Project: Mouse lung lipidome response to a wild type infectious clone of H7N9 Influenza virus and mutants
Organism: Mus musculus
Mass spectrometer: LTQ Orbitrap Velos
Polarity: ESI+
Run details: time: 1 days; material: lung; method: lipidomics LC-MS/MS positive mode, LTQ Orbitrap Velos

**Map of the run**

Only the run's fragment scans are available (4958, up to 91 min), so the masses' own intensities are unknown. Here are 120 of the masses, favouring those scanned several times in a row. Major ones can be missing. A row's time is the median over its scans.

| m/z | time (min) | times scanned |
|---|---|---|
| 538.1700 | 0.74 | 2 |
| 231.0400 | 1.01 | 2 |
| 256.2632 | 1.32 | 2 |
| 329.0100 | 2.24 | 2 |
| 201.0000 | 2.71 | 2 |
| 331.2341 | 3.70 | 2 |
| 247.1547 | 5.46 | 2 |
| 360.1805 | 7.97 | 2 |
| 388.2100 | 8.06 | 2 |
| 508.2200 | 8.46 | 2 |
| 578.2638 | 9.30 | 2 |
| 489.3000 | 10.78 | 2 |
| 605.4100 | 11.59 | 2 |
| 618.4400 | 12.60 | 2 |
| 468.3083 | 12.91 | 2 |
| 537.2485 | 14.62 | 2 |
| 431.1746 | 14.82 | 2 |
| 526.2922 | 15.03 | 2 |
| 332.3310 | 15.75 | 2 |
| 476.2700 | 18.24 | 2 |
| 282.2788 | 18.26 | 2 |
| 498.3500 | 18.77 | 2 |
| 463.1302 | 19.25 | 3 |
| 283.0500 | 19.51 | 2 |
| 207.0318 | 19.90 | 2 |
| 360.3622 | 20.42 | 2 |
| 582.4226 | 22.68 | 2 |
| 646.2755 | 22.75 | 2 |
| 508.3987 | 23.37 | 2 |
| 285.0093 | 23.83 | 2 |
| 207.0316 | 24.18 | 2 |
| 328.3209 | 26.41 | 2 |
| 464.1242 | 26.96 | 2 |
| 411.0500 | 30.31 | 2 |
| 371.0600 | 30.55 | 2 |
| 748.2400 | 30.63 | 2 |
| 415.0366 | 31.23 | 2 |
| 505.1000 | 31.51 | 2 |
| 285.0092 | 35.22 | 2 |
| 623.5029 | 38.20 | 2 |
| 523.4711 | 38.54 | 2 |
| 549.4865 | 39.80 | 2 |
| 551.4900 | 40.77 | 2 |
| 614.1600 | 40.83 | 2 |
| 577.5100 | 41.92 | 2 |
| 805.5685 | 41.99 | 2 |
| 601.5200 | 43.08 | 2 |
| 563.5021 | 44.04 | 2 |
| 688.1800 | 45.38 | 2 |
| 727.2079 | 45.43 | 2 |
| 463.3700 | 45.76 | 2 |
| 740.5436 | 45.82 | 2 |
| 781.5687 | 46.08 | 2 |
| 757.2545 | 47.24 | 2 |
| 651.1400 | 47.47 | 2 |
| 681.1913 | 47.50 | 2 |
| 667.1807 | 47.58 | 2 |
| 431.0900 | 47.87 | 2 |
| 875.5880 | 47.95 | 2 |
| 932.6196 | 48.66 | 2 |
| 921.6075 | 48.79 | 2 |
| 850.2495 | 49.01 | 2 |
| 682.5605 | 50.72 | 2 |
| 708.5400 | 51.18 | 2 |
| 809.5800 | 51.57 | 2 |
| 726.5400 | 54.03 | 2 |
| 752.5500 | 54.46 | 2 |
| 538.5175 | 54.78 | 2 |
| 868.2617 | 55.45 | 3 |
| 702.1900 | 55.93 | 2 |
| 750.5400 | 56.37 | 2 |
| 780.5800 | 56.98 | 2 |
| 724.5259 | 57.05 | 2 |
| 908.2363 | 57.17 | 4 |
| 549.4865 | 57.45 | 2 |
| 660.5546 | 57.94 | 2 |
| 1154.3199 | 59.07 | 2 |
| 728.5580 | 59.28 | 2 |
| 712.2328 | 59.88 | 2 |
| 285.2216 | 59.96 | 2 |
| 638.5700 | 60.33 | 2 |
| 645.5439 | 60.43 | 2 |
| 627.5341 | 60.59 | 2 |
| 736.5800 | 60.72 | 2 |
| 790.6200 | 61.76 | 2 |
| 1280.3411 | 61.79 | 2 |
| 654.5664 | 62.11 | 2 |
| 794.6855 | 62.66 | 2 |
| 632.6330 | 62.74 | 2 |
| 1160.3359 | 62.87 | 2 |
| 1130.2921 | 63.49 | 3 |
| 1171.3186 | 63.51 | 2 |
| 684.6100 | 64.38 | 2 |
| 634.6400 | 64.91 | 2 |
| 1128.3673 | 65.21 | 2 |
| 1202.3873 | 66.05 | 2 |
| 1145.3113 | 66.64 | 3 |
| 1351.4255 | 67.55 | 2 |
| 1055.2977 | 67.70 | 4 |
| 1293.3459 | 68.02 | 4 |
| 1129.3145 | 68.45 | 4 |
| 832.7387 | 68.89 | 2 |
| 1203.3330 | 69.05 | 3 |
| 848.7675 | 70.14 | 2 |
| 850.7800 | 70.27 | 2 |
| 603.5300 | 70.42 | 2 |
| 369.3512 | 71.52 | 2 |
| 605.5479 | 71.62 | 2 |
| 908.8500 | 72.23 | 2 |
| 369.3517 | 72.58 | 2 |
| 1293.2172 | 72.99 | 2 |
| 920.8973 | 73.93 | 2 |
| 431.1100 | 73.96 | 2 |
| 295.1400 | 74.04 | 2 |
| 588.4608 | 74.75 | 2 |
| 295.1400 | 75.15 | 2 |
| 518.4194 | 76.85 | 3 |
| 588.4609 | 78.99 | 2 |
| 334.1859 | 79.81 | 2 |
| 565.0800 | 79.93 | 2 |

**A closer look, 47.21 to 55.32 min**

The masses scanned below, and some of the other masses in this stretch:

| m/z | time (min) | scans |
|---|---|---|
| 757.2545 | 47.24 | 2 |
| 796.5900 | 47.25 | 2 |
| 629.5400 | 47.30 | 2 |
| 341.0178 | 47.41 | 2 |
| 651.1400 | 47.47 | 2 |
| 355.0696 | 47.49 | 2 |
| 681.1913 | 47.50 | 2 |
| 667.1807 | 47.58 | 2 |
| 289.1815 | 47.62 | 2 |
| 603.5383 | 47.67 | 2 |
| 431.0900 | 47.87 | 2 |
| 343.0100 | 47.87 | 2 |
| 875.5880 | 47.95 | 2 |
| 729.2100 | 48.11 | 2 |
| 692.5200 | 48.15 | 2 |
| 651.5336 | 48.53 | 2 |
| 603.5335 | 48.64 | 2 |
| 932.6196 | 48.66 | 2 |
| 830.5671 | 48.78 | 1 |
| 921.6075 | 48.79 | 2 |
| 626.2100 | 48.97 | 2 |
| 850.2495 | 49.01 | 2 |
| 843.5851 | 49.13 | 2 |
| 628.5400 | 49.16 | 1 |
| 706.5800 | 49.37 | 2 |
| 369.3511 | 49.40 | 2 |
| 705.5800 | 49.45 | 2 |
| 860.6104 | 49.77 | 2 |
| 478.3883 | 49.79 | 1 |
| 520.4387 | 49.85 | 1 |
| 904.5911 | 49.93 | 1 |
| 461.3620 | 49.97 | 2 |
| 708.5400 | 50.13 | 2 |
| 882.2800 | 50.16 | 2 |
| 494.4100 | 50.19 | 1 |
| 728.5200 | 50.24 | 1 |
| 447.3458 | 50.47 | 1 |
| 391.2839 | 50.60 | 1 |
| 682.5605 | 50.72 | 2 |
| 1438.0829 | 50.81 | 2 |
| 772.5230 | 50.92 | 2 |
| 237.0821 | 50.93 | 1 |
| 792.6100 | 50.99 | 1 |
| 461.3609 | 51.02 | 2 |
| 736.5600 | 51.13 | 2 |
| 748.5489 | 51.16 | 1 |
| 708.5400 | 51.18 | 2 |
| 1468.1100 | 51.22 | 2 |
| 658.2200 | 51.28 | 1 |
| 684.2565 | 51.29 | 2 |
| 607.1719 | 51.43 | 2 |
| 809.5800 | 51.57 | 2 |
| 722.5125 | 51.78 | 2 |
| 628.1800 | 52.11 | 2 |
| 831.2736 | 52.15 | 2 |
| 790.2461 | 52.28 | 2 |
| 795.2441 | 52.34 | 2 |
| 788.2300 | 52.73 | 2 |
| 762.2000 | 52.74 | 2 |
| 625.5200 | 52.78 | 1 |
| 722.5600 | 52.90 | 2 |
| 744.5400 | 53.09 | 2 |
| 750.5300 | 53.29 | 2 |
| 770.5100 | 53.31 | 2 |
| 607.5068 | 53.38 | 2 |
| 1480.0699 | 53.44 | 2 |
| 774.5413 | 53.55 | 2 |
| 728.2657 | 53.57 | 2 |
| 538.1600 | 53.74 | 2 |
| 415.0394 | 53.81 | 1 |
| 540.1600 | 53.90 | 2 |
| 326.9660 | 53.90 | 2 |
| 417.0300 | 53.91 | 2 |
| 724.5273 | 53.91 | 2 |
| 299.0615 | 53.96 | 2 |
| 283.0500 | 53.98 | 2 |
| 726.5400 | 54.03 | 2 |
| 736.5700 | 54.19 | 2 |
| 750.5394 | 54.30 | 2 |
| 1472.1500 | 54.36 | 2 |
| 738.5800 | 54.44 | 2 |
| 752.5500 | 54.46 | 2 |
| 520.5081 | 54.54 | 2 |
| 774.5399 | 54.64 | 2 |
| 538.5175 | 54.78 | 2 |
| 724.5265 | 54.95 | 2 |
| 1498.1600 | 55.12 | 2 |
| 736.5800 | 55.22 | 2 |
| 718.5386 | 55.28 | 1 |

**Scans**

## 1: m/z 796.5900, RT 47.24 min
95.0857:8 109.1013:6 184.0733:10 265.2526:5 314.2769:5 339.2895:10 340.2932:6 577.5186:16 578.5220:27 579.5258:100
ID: Low-mass fragments fit 109.1013 C8H13+, 95.0857 C7H11+.

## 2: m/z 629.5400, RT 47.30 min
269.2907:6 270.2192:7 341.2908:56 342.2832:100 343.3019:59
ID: Best ion formula, uncertain: C41H71O4+. What was isolated is the M+2 isotope of that ion.

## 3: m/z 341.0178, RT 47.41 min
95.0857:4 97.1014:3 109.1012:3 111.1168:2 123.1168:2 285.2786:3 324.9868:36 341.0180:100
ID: Tentative formulas, best first: C10H15O9P2+, score 0.56. The first would be C10H14O9P2 as [M+H]+. Assuming C10H15O9P2+: assigned ions: 324.9868 C9H11O9P2+, 123.1168 C9H15+, 111.1168 C8H15+, 109.1012 C8H13+, 97.1014 C7H13+, 95.0857 C7H11+.

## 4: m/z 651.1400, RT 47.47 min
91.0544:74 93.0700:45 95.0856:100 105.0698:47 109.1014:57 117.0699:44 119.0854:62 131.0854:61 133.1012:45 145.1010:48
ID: Low-mass fragments fit 145.1010 C11H13+, 133.1012 C10H13+, 131.0854 C10H11+, 119.0854 C9H11+, 117.0699 C9H9+, 109.1014 C8H13+, 105.0698 C8H9+, 95.0856 C7H11+, 93.0700 C7H9+, 91.0544 C7H7+. Commonly read as 91.0544 (benzyl or tropylium), though other structures fit.

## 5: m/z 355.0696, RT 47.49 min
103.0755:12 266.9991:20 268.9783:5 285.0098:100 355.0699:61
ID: Reads as siloxane background ion. Estimated probability 0.95.

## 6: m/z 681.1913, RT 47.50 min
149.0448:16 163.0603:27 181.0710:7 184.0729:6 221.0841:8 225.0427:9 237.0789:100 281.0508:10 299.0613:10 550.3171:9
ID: Tentative formulas, best first: C33H33N2O14+, score 0.24.

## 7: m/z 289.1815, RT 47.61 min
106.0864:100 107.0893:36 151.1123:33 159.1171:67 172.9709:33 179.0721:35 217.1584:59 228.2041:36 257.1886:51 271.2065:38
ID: Low-mass fragments fit 159.1171 C12H15+, 151.1123 C10H15O+.

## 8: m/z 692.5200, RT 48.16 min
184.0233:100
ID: Best ion formula, uncertain: C37H75NO8P+. Estimated probability 0.90. Class: Glycerophospholipids.
Peak formulas, by exact mass: 184.0233 C7H6NO5+

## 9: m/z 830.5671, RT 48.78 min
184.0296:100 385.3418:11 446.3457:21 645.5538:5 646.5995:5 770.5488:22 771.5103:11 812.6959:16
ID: Best ion formula, uncertain: C48H81NO8P+.

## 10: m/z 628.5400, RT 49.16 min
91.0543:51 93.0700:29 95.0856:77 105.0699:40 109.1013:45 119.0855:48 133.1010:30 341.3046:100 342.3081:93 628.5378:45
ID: Low-mass fragments fit 133.1010 C10H13+, 119.0855 C9H11+, 109.1013 C8H13+, 105.0699 C8H9+, 95.0856 C7H11+, 93.0700 C7H9+, 91.0543 C7H7+. Commonly read as 91.0543 (benzyl or tropylium), though other structures fit.

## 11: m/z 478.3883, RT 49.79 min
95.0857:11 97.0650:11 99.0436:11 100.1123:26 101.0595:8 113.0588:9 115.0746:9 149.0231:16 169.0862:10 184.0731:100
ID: Low-mass fragments fit 100.1123 C6H14N+, 97.0650 C6H9O+, 95.0857 C7H11+.

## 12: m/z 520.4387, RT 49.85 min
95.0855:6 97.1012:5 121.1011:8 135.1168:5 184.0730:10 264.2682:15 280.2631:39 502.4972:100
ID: Low-mass fragments fit 135.1168 C10H15+, 121.1011 C9H13+, 97.1012 C7H13+, 95.0855 C7H11+.

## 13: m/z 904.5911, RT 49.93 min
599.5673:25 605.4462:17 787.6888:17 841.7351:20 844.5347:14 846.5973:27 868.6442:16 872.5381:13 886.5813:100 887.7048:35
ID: Best ion formula, uncertain: C47H87NO13P+. This ion alone may not settle the call. Estimated probability 0.62.
Peak formulas, by exact mass: 886.5813 C47H85NO12P+; 872.5381 C46H81O13P+•; 844.5347 C44H79NO12P+

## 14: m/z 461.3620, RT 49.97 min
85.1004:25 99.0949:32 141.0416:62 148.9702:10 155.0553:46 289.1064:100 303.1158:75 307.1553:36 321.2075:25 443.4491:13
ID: Ion formula C29H49O4+; adduct and structure open. This scan alone may not settle the call. Much of the strong signal is not assigned to this ion.

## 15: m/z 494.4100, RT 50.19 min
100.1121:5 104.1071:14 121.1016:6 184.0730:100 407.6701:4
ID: Low-mass fragments fit 121.1016 C9H13+, 104.1071 C5H14NO+, 100.1121 C6H14N+.

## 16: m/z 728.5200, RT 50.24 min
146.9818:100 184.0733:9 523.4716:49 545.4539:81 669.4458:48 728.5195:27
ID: C38H76NNaO8P+; most likely C38H76NO8P as [M+Na]+. No structure assigned. Estimated probability 0.90. Class: Glycerophospholipids.
Peak formulas, by exact mass: 728.5195 C38H76NNaO8P+ precursor; 669.4458 C35H67NaO8P+; 146.9818 C2H5NaO4P+

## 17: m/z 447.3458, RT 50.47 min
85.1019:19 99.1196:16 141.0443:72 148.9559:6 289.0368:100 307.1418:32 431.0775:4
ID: Low-mass fragments fit 141.0443 C9H5N2+, 85.1019 C6H13+.

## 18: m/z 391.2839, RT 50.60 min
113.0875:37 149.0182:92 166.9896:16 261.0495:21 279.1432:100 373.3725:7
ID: Best ion formula, uncertain: C24H39O4+. This scan alone may not settle the call. Much of the strong signal is not assigned to this ion.

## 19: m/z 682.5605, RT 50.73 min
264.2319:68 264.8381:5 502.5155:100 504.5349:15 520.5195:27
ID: Reads as inorganic or metal-containing ion. Estimated probability 0.80.

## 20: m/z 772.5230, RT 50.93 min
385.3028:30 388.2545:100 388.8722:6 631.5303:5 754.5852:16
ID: Ion formula C45H75NO7P+; adduct and structure open. This scan alone may not settle the call.

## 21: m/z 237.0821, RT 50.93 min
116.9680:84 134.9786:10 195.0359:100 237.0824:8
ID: Reads as inorganic or metal-containing ion. Estimated probability 0.93.

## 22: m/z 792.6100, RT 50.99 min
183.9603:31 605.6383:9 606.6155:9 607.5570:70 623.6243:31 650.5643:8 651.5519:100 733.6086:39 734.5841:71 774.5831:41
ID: Best ion formula, uncertain: C43H87NO9P+. Estimated probability 0.56. Class: Glycerophospholipids.
Peak formulas, by exact mass: 733.6086 C42H86O7P+; 650.5643 C40H77NO3P+; 606.6155 C40H80NO2+

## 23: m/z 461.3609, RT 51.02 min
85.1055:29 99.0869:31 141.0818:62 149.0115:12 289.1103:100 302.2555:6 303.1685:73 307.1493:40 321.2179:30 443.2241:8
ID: Best ion formula, uncertain: C29H49O4+. This scan alone may not settle the call. Much of the strong signal is not assigned to this ion.

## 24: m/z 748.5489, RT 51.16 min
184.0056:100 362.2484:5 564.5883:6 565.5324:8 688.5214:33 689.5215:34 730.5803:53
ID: Best ion formula, uncertain: C40H79NO9P+. This scan alone may not settle the call.

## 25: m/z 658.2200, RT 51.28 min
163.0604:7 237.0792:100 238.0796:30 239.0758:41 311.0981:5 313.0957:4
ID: Tentative formulas, best first: C29H37N3NaO13+, score 0.28.

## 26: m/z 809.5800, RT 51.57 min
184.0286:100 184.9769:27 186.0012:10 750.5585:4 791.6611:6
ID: Best ion formula, uncertain: C45H82N2O8P+.
Peak formulas, by exact mass: 184.0286 C8H9O3P+•

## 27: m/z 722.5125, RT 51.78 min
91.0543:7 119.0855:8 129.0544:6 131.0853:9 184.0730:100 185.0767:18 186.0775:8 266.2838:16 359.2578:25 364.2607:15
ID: Ion formula C41H73NO7P+; adduct and structure open. Estimated probability 1.00. Class: Glycerophospholipids.
Peak formulas, by exact mass: 364.2607 C18H39NO4P+; 359.2578 C23H35O3+; 266.2838 C18H36N+; 184.0730 C5H15NO4P+; 131.0853 C10H11+; 129.0544 C6H9O3+; 119.0855 C9H11+; 91.0543 C7H7+

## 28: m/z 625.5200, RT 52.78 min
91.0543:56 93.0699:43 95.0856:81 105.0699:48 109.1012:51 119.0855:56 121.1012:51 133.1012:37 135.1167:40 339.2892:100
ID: Ion formula C41H69O4+; adduct and structure open. Estimated probability 0.98. Class: Glycerolipids.
Peak formulas, by exact mass: 339.2892 C21H39O3+; 135.1167 C10H15+; 133.1012 C10H13+; 121.1012 C9H13+; 119.0855 C9H11+; 109.1012 C8H13+; 105.0699 C8H9+; 95.0856 C7H11+; 93.0699 C7H9+; 91.0543 C7H7+

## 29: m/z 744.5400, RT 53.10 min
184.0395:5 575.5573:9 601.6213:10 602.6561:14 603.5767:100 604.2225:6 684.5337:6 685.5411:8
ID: Best ion formula, uncertain: C41H77NO8P+. What was isolated is the M+2 isotope of that ion.

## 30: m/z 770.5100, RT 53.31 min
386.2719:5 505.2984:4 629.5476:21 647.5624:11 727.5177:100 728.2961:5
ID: Best ion formula, uncertain: C45H73NO7P+. Much of the strong signal is not assigned to this ion.

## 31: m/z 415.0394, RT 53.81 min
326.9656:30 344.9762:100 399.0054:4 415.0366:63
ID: Reads as inorganic or metal-containing ion. Estimated probability 0.80.

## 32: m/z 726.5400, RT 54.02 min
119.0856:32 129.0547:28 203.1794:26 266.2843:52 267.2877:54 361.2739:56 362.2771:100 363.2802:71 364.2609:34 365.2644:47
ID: Low-mass fragments fit 129.0547 C6H9O3+, 119.0856 C9H11+.

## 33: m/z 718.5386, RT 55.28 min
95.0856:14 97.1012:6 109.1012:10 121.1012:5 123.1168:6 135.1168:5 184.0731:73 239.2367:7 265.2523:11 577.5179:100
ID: Ion formula C39H77NO8P+; adduct and structure open. Estimated probability 1.00. Class: Glycerophospholipids.
Peak formulas, by exact mass: 577.5179 C37H69O4+; 265.2523 C18H33O+; 239.2367 C16H31O+; 184.0731 C5H15NO4P+; 135.1168 C10H15+; 123.1168 C9H15+; 121.1012 C9H13+; 109.1012 C8H13+; 97.1012 C7H13+; 95.0856 C7H11+

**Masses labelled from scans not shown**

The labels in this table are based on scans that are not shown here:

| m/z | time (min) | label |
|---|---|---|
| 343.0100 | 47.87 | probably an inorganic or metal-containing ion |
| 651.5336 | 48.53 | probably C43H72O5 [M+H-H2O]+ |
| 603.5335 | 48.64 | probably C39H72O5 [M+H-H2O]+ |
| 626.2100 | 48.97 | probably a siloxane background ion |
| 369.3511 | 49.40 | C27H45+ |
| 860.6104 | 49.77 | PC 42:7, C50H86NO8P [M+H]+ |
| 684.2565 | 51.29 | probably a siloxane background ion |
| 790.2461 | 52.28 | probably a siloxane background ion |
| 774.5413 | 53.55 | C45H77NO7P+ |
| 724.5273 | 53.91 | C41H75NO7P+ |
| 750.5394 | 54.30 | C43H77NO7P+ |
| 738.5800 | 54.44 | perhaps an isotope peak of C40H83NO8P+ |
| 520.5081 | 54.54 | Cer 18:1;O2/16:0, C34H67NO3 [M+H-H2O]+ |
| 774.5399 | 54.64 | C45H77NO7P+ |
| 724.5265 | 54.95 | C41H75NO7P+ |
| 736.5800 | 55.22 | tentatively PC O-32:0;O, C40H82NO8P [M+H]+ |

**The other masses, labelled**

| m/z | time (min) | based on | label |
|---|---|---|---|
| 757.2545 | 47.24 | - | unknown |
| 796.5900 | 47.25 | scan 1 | unknown |
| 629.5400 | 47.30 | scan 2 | perhaps an isotope peak of C41H71O4+ |
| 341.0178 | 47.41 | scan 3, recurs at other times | unknown (perhaps background, or a peak's tail) |
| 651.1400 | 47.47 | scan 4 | unknown |
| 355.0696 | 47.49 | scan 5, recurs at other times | probably a siloxane background ion (perhaps background, or a peak's tail) |
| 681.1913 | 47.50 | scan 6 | unknown |
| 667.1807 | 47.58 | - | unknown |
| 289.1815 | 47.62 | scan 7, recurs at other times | unknown (perhaps background, or a peak's tail) |
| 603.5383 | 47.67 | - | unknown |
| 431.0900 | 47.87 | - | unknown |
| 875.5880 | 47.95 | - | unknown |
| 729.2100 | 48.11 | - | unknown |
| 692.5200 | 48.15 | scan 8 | tentatively C37H75NO8P+ |
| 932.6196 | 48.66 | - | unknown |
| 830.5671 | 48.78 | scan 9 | tentatively C48H81NO8P+ |
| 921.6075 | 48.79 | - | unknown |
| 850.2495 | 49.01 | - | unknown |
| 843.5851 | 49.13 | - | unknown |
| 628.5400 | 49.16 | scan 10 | unknown |
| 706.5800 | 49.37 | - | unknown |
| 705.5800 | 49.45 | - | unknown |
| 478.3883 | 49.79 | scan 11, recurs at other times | unknown (perhaps background, or a peak's tail) |
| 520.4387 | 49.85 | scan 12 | unknown |
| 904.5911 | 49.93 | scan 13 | tentatively C47H87NO13P+ |
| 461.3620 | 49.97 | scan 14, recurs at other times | probably C29H49O4+ (the spectrum may be mixed) (perhaps background, or a peak's tail) |
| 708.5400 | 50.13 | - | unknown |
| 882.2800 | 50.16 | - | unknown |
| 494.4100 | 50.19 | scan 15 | unknown |
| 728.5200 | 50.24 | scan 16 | probably C38H76NO8P [M+Na]+ |
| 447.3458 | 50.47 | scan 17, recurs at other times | unknown (perhaps background, or a peak's tail) |
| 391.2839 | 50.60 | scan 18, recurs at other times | tentatively C24H39O4+ (the spectrum may be mixed) (perhaps background, or a peak's tail) |
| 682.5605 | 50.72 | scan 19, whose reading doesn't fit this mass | unknown |
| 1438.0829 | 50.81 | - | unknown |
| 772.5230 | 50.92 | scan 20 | probably C45H75NO7P+ |
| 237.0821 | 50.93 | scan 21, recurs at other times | probably an inorganic or metal-containing ion (perhaps background, or a peak's tail) |
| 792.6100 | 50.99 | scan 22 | tentatively C43H87NO9P+ |
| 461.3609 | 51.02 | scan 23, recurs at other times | tentatively C29H49O4+ (the spectrum may be mixed) (perhaps background, or a peak's tail) |
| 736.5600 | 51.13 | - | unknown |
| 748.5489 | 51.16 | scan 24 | tentatively C40H79NO9P+ |
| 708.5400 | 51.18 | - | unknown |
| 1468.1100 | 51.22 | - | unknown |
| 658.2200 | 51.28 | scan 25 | unknown |
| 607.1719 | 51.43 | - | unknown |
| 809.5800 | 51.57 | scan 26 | tentatively C45H82N2O8P+ |
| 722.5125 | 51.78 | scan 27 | C41H73NO7P+ |
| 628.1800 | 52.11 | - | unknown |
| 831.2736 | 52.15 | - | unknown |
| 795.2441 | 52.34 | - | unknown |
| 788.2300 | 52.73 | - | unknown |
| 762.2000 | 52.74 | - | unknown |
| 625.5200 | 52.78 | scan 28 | C41H69O4+ |
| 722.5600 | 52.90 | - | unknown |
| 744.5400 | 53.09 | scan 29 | perhaps an isotope peak of C41H77NO8P+ |
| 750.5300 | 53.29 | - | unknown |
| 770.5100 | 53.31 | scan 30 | tentatively C45H73NO7P+ (the spectrum may be mixed) |
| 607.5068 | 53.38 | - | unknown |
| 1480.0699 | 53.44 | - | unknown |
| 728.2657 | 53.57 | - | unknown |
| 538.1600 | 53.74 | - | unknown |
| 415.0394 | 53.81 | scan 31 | probably an inorganic or metal-containing ion |
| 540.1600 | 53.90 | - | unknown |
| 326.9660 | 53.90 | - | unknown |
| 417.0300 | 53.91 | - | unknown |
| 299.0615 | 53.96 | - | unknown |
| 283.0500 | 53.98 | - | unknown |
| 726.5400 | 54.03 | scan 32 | unknown |
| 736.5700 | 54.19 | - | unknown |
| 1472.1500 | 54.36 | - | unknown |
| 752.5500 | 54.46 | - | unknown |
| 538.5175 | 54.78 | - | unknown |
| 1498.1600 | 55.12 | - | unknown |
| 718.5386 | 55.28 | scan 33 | C39H77NO8P+ |